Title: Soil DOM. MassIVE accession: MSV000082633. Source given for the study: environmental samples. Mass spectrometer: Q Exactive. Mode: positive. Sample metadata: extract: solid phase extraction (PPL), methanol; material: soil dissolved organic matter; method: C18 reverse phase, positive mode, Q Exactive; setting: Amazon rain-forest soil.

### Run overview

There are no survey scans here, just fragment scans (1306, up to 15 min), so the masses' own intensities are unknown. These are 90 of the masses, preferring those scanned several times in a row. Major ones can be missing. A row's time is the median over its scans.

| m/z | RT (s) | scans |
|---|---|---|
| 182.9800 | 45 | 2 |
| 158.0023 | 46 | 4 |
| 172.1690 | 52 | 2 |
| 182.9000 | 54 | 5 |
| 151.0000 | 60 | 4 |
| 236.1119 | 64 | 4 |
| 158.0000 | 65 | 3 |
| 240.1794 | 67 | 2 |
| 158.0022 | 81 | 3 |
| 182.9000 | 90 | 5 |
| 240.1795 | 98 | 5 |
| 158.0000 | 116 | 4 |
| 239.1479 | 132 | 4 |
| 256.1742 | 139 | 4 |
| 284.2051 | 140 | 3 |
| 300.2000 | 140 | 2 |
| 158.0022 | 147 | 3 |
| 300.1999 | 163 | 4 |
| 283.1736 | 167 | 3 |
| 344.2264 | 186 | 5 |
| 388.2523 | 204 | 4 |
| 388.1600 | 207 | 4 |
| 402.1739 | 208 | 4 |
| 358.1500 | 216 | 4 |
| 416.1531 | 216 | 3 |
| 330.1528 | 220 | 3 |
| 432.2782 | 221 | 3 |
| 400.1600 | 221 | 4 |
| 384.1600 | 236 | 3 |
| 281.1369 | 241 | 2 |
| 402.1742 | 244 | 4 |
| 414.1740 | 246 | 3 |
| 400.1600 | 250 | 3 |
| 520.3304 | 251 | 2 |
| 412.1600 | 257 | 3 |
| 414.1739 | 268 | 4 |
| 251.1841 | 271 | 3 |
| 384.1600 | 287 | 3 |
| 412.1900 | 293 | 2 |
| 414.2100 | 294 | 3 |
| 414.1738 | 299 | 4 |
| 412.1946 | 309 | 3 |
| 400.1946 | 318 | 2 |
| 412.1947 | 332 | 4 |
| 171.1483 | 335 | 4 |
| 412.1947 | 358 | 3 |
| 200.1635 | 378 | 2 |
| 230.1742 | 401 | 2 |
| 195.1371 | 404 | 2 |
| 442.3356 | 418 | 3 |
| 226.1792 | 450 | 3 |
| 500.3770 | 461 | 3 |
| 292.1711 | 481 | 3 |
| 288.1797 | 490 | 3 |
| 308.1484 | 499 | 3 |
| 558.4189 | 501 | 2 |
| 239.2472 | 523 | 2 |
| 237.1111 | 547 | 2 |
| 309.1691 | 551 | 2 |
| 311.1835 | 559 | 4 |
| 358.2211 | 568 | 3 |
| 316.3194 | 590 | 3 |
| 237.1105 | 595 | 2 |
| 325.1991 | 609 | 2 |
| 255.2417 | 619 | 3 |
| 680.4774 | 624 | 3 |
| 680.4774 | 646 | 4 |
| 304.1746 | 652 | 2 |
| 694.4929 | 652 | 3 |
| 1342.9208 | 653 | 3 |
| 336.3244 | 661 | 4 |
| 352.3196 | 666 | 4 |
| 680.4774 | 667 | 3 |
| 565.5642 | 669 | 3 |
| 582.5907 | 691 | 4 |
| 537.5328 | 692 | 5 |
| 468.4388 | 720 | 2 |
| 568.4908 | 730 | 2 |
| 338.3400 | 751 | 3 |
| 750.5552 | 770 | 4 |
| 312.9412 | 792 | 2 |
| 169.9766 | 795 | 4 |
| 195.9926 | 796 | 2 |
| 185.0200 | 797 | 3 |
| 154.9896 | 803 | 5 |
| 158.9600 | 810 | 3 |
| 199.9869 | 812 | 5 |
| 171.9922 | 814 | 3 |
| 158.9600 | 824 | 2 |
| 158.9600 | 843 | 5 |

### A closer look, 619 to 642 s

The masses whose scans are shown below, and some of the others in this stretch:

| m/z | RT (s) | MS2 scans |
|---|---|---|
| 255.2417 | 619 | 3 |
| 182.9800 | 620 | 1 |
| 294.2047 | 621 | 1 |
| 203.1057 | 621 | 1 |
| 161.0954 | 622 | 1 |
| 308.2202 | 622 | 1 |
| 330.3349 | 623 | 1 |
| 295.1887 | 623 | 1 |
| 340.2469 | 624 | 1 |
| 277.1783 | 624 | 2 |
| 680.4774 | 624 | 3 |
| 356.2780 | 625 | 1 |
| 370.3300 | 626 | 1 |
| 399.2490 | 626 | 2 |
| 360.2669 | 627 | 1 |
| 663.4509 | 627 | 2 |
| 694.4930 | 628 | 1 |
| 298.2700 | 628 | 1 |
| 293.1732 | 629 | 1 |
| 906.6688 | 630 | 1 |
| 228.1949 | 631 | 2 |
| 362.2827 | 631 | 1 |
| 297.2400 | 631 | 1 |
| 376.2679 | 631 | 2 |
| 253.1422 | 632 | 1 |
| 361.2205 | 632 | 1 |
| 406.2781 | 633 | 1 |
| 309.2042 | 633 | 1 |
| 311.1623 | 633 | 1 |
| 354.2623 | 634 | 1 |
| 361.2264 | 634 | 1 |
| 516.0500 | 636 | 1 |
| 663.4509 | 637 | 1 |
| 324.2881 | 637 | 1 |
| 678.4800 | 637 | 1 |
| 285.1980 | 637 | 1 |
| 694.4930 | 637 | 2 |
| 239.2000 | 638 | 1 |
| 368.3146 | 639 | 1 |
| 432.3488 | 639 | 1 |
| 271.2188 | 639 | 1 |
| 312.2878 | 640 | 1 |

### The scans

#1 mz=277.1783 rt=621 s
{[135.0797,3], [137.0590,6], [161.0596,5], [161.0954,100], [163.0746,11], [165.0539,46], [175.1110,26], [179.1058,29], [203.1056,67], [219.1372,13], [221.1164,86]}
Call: The ion is C17H25O3+.
Candidates for C17H24O3 [M+H]+, with the chance of each:
  CC(C)(C)C1=CC(=CC(=O)CO)C=C(C(C)(C)C)C1=O (0.10)
  none of these (0.90)
Peak assignments:
  137.0590 C8H9O2+
  161.0596 C10H9O2+
  161.0954 C11H13O+
  163.0746 C10H11O2+
  165.0539 C9H9O3+
  175.1110 C12H15O+
  179.1058 C11H15O2+ loss of C6H10O
  203.1056 C13H15O2+ loss of C4H10O
  219.1372 C14H19O2+ loss of C3H6O
  221.1164 C13H17O3+ loss of C4H8

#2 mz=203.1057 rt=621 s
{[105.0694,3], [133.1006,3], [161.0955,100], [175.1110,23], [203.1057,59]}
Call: The ion is C13H15O2+.
Peak assignments:
  161.0955 C11H13O+ loss of C2H2O
  175.1110 C12H15O+ loss of CO
  203.1057 C13H15O2+ precursor

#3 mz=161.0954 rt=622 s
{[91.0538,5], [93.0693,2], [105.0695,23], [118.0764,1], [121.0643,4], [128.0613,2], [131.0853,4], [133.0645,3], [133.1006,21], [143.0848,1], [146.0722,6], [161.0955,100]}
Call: The ion is C11H13O+.
Peak assignments:
  91.0538 C7H7+ loss of C4H6O
  93.0693 C7H9+ loss of C4H4O
  105.0695 C8H9+ loss of C3H4O
  121.0643 C8H9O+ loss of C3H4
  131.0853 C10H11+ loss of CH2O
  133.0645 C9H9O+ loss of C2H4
  133.1006 C10H13+ loss of CO
  146.0722 C10H10O+•
  161.0955 C11H13O+ precursor

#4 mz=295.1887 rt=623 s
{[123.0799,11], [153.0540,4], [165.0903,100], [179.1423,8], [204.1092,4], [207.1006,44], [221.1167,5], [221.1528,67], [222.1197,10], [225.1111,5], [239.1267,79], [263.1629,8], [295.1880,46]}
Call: Likely formula C17H26O4 ([M+H]+, ion C17H27O4+).
Peak assignments:
  123.0799 C8H11O+
  165.0903 C10H13O2+
  179.1423 C12H19O+
  207.1006 C12H15O3+ loss of C5H12O
  221.1167 C13H17O3+ loss of C4H10O
  221.1528 C14H21O2+ loss of C3H6O2
  225.1111 C12H17O4+ loss of C5H10
  239.1267 C13H19O4+ loss of C4H8
  263.1629 C16H23O3+ loss of CH4O
  295.1880 C17H27O4+ precursor

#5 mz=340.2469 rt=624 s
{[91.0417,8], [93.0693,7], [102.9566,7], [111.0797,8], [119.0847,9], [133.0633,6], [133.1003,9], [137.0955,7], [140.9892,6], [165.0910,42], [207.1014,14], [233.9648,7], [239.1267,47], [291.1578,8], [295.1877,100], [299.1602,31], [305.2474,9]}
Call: The ion is C19H34NO4+.

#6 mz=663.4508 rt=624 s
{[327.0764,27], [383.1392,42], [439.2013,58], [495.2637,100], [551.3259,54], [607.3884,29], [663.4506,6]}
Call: C42H63O4P, seen as [M+H]+. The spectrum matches Tris(2,4-di-tert-butylphenyl)phosphate, CC(C)(C)c1ccc(OP(=O)(Oc2ccc(C(C)(C)C)cc2C(C)(C)C)Oc2ccc(C(C)(C)C)cc2C(C)(C)C)c(C(C)(C)C)c1 (MSI level 2). Class: Organic acids and derivatives > Organic phosphoric acids and derivatives.
Peak assignments:
  383.1392 C22H24O4P+
  439.2013 C26H32O4P+
  495.2637 C30H40O4P+
  551.3259 C34H48O4P+
  607.3884 C38H56O4P+ loss of C4H8
  663.4506 C42H64O4P+ precursor

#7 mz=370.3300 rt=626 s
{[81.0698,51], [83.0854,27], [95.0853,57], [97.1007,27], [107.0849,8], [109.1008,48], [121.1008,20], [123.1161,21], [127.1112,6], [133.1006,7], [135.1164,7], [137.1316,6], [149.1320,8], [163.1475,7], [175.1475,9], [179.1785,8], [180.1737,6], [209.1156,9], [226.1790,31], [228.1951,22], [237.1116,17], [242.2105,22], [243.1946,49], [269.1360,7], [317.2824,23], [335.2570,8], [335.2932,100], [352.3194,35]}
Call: Likely formula C22H43NO3 ([M+H]+, ion C22H44NO3+).
Peak assignments:
  81.0698 C6H9+
  83.0854 C6H11+
  95.0853 C7H11+
  97.1007 C7H13+
  107.0849 C8H11+
  109.1008 C8H13+
  121.1008 C9H13+
  123.1161 C9H15+
  127.1112 C8H15O+
  133.1006 C10H13+
  135.1164 C10H15+
  137.1316 C10H17+
  149.1320 C11H17+
  163.1475 C12H19+
  175.1475 C13H19+
  179.1785 C13H23+
  180.1737 C12H22N+
  226.1790 C13H24NO2+
  228.1951 C13H26NO2+
  242.2105 C14H28NO2+
  243.1946 C14H27O3+
  317.2824 C22H37O+ loss of 2 H2O + NH3
  335.2932 C22H39O2+ loss of H2O + NH3
  352.3194 C22H42NO2+ loss of H2O

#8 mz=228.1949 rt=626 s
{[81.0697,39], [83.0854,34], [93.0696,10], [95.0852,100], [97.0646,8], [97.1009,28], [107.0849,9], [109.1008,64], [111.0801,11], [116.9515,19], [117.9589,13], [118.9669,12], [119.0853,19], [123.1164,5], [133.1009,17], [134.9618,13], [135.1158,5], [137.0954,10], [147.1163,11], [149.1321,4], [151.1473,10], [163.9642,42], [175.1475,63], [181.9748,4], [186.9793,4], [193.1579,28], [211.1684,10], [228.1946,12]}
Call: The ion is C13H26NO2+.
Peak assignments:
  81.0697 C6H9+
  83.0854 C6H11+
  93.0696 C7H9+
  95.0852 C7H11+
  97.0646 C6H9O+
  97.1009 C7H13+
  107.0849 C8H11+
  109.1008 C8H13+
  111.0801 C7H11O+
  119.0853 C9H11+
  123.1164 C9H15+
  133.1009 C10H13+
  135.1158 C10H15+
  147.1163 C11H15+
  151.1473 C11H19+ loss of C2H7NO2
  175.1475 C13H19+ loss of 2 H2O + NH3
  193.1579 C13H21O+ loss of H2O + NH3
  211.1684 C13H23O2+ loss of NH3
  228.1946 C13H26NO2+ precursor

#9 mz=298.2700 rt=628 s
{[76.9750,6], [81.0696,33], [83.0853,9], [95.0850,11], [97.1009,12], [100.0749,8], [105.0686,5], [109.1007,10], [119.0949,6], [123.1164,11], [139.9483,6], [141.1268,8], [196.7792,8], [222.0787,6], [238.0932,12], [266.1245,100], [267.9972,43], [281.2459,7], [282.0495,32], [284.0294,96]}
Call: Low-mass fragments fit 97.1009 C7H13+, 95.0850 C7H11+, 83.0853 C6H11+, 81.0696 C6H9+.

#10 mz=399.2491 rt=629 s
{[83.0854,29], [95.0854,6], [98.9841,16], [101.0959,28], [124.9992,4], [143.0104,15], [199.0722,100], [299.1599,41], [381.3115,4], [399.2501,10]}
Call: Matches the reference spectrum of Tri(butoxyethyl)phosphate. Formula C18H39O7P, ion [M+H]+, structure O(CCOCCCC)P(=O)(OCCOCCCC)OCCOCCCC. Compound class: Organic acids and derivatives / Organic phosphoric acids and derivatives.
Peak assignments:
  83.0854 C6H11+
  98.9841 H4O4P+
  101.0959 C6H13O+ from *CCOCCCC
  124.9992 C2H6O4P+
  143.0104 C2H8O5P+
  199.0722 C6H16O5P+
  299.1599 C12H28O6P+ from *OP(=O)(OCCOCCCC)OCCOCCCC
  399.2501 C18H40O7P+ precursor

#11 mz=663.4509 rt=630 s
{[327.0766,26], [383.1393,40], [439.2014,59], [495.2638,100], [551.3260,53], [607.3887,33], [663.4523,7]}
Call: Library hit: Tris(2,4-di-tert-butylphenyl)phosphate; C42H63O4P; [M+H]+; CC(C)(C)c1cc(C(C)(C)C)ccc1OP(=O)(Oc1ccc(C(C)(C)C)cc1C(C)(C)C)Oc1ccc(C(C)(C)C)cc1C(C)(C)C. No standard was run, so an isomer is possible. Compound class: Organic acids and derivatives > Organic phosphoric acids and derivatives.
Peak assignments:
  383.1393 C22H24O4P+
  439.2014 C26H32O4P+
  495.2638 C30H40O4P+
  551.3260 C34H48O4P+
  607.3887 C38H56O4P+ loss of C4H8
  663.4523 C42H64O4P+ precursor

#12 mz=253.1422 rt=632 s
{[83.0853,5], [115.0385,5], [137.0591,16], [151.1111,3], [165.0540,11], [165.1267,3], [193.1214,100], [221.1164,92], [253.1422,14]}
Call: The ion is C14H21O4+.
Peak assignments:
  83.0853 C6H11+
  115.0385 C5H7O3+
  137.0591 C8H9O2+
  165.0540 C9H9O3+ loss of C5H12O
  193.1214 C12H17O2+ loss of C2H4O2
  221.1164 C13H17O3+ loss of CH4O
  253.1422 C14H21O4+ precursor

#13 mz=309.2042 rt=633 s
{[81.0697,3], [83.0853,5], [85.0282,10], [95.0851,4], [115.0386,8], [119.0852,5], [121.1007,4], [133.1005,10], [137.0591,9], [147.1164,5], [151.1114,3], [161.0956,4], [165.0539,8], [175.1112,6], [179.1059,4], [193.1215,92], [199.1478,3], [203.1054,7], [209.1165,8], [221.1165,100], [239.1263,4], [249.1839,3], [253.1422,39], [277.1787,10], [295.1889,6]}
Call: The ion is C18H29O4+.
Peak assignments:
  83.0853 C6H11+
  85.0282 C4H5O2+
  115.0386 C5H7O3+
  119.0852 C9H11+
  121.1007 C9H13+
  133.1005 C10H13+
  137.0591 C8H9O2+
  147.1164 C11H15+
  165.0539 C9H9O3+
  175.1112 C12H15O+
  193.1215 C12H17O2+
  209.1165 C12H17O3+
  221.1165 C13H17O3+ loss of C5H12O
  239.1263 C13H19O4+ loss of C5H10
  253.1422 C14H21O4+ loss of C4H8
  277.1787 C17H25O3+ loss of CH4O
  295.1889 C17H27O4+ loss of CH2

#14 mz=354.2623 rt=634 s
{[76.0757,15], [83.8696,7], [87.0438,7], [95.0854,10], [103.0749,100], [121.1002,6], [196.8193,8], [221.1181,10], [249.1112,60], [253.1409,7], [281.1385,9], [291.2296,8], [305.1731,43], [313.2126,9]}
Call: The ion is C20H36NO4+.
Peak assignments:
  87.0438 C4H7O2+
  95.0854 C7H11+
  103.0749 C5H11O2+
  121.1002 C9H13+

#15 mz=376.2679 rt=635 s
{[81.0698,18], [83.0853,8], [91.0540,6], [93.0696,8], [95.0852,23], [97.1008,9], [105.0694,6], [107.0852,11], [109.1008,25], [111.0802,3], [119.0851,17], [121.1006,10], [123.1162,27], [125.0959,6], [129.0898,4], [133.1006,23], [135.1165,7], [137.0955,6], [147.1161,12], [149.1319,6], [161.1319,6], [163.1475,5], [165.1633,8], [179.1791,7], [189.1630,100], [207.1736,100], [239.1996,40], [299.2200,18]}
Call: Likely formula C19H34O6 ([M+NH4]+, ion C19H38NO6+). Class: Fatty Acyls.
Peak assignments:
  81.0698 C6H9+
  83.0853 C6H11+
  91.0540 C7H7+
  93.0696 C7H9+
  95.0852 C7H11+
  97.1008 C7H13+
  105.0694 C8H9+
  107.0852 C8H11+
  109.1008 C8H13+
  119.0851 C9H11+
  121.1006 C9H13+
  123.1162 C9H15+
  125.0959 C8H13O+
  129.0898 C7H13O2+
  133.1006 C10H13+
  135.1165 C10H15+
  137.0955 C9H13O+
  147.1161 C11H15+
  149.1319 C11H17+
  161.1319 C12H17+
  163.1475 C12H19+
  165.1633 C12H21+
  179.1791 C13H23+
  189.1630 C14H21+
  239.1996 C15H27O2+
  299.2200 C17H31O4+ loss of C2H7NO2

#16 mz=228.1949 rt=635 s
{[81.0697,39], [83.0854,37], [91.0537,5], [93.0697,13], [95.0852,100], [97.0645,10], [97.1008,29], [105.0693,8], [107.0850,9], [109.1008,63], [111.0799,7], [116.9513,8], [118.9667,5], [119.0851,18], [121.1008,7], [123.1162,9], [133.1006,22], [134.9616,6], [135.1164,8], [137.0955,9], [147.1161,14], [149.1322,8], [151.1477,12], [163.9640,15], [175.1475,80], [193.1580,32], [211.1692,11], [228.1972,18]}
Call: The ion is C13H26NO2+. Class: Fatty Acyls.
Peak assignments:
  81.0697 C6H9+
  83.0854 C6H11+
  91.0537 C7H7+
  93.0697 C7H9+
  95.0852 C7H11+
  97.0645 C6H9O+
  97.1008 C7H13+
  105.0693 C8H9+
  107.0850 C8H11+
  109.1008 C8H13+
  111.0799 C7H11O+
  119.0851 C9H11+
  121.1008 C9H13+
  123.1162 C9H15+
  133.1006 C10H13+
  135.1164 C10H15+
  147.1161 C11H15+
  149.1322 C11H17+
  151.1477 C11H19+ loss of C2H7NO2
  175.1475 C13H19+ loss of 2 H2O + NH3
  193.1580 C13H21O+ loss of H2O + NH3
  211.1692 C13H23O2+ loss of NH3
  228.1972 C13H26NO2+ precursor

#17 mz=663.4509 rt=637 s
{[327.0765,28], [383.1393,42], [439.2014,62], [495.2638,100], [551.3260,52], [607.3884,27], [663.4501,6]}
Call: Tris(2,4-di-tert-butylphenyl)phosphate, C42H63O4P, [M+H]+, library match (level 2). SMILES CC(C)(C)c1ccc(OP(=O)(Oc2ccc(C(C)(C)C)cc2C(C)(C)C)Oc2ccc(C(C)(C)C)cc2C(C)(C)C)c(C(C)(C)C)c1 Regioisomers cannot be ruled out by MS2. Belongs to Organic acids and derivatives > Organic phosphoric acids and derivatives.
Peak assignments:
  383.1393 C22H24O4P+
  439.2014 C26H32O4P+
  495.2638 C30H40O4P+
  551.3260 C34H48O4P+
  607.3884 C38H56O4P+ loss of C4H8
  663.4501 C42H64O4P+ precursor

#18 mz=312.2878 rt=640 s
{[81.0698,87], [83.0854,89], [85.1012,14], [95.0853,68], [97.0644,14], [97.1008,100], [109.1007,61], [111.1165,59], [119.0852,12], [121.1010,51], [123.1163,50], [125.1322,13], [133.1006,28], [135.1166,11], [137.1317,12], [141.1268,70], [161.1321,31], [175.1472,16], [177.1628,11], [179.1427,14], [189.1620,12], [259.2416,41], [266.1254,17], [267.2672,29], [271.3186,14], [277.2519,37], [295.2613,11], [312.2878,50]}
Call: The ion is C19H38NO2+.
Peak assignments:
  81.0698 C6H9+
  83.0854 C6H11+
  85.1012 C6H13+
  95.0853 C7H11+
  97.0644 C6H9O+
  97.1008 C7H13+
  109.1007 C8H13+
  111.1165 C8H15+
  119.0852 C9H11+
  121.1010 C9H13+
  123.1163 C9H15+
  125.1322 C9H17+
  133.1006 C10H13+
  135.1166 C10H15+
  137.1317 C10H17+
  141.1268 C9H17O+
  161.1321 C12H17+
  259.2416 C19H31+ loss of 2 H2O + NH3
  267.2672 C18H35O+ loss of CH3NO
  277.2519 C19H33O+ loss of H2O + NH3
  295.2613 C19H35O2+ loss of NH3
  312.2878 C19H38NO2+ precursor

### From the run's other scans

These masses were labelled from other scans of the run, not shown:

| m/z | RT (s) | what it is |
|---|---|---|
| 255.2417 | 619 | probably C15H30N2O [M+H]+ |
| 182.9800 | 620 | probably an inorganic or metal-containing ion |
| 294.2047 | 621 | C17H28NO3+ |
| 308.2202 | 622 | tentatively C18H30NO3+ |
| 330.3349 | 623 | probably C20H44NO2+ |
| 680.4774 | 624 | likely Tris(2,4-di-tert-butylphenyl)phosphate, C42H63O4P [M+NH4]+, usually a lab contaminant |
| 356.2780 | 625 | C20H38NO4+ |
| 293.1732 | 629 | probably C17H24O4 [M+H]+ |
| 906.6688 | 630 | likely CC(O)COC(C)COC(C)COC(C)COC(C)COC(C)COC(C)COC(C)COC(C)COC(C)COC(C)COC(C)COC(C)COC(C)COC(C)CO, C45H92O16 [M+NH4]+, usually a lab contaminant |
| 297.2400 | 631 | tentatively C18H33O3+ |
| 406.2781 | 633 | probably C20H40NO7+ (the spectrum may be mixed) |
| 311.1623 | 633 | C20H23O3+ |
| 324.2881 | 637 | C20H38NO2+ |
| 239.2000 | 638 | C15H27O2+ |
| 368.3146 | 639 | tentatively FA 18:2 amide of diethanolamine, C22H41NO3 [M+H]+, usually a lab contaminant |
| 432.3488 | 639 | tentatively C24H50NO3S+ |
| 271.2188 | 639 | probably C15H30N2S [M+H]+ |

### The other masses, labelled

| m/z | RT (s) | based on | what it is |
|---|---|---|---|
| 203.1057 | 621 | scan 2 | C13H15O2+ |
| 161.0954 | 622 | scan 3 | C11H13O+ |
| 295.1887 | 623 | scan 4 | probably C17H26O4 [M+H]+ |
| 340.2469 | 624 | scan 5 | probably C19H34NO4+ |
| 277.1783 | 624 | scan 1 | C17H25O3+ |
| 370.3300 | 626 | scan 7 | probably C22H43NO3 [M+H]+ |
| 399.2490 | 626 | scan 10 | putatively Tri(butoxyethyl)phosphate, C18H39O7P [M+H]+, usually a lab contaminant |
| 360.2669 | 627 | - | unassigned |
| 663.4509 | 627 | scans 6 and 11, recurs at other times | putatively Tris(2,4-di-tert-butylphenyl)phosphate, C42H63O4P [M+H]+, usually a lab contaminant (perhaps background, or a peak's tail) |
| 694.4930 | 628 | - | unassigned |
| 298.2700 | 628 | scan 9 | unassigned |
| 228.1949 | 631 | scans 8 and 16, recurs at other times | C13H26NO2+ (perhaps background, or a peak's tail) |
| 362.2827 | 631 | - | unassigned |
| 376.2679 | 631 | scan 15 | probably C19H34O6 [M+NH4]+ |
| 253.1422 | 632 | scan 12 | C14H21O4+ |
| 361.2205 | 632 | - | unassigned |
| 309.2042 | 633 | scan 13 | C18H29O4+ |
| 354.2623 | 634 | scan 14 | C20H36NO4+ |
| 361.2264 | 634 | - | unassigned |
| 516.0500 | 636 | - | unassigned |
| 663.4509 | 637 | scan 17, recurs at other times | putatively Tris(2,4-di-tert-butylphenyl)phosphate, C42H63O4P [M+H]+, usually a lab contaminant (perhaps background, or a peak's tail) |
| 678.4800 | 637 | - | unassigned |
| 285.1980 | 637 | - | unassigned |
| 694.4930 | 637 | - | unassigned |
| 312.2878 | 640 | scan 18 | C19H38NO2+ |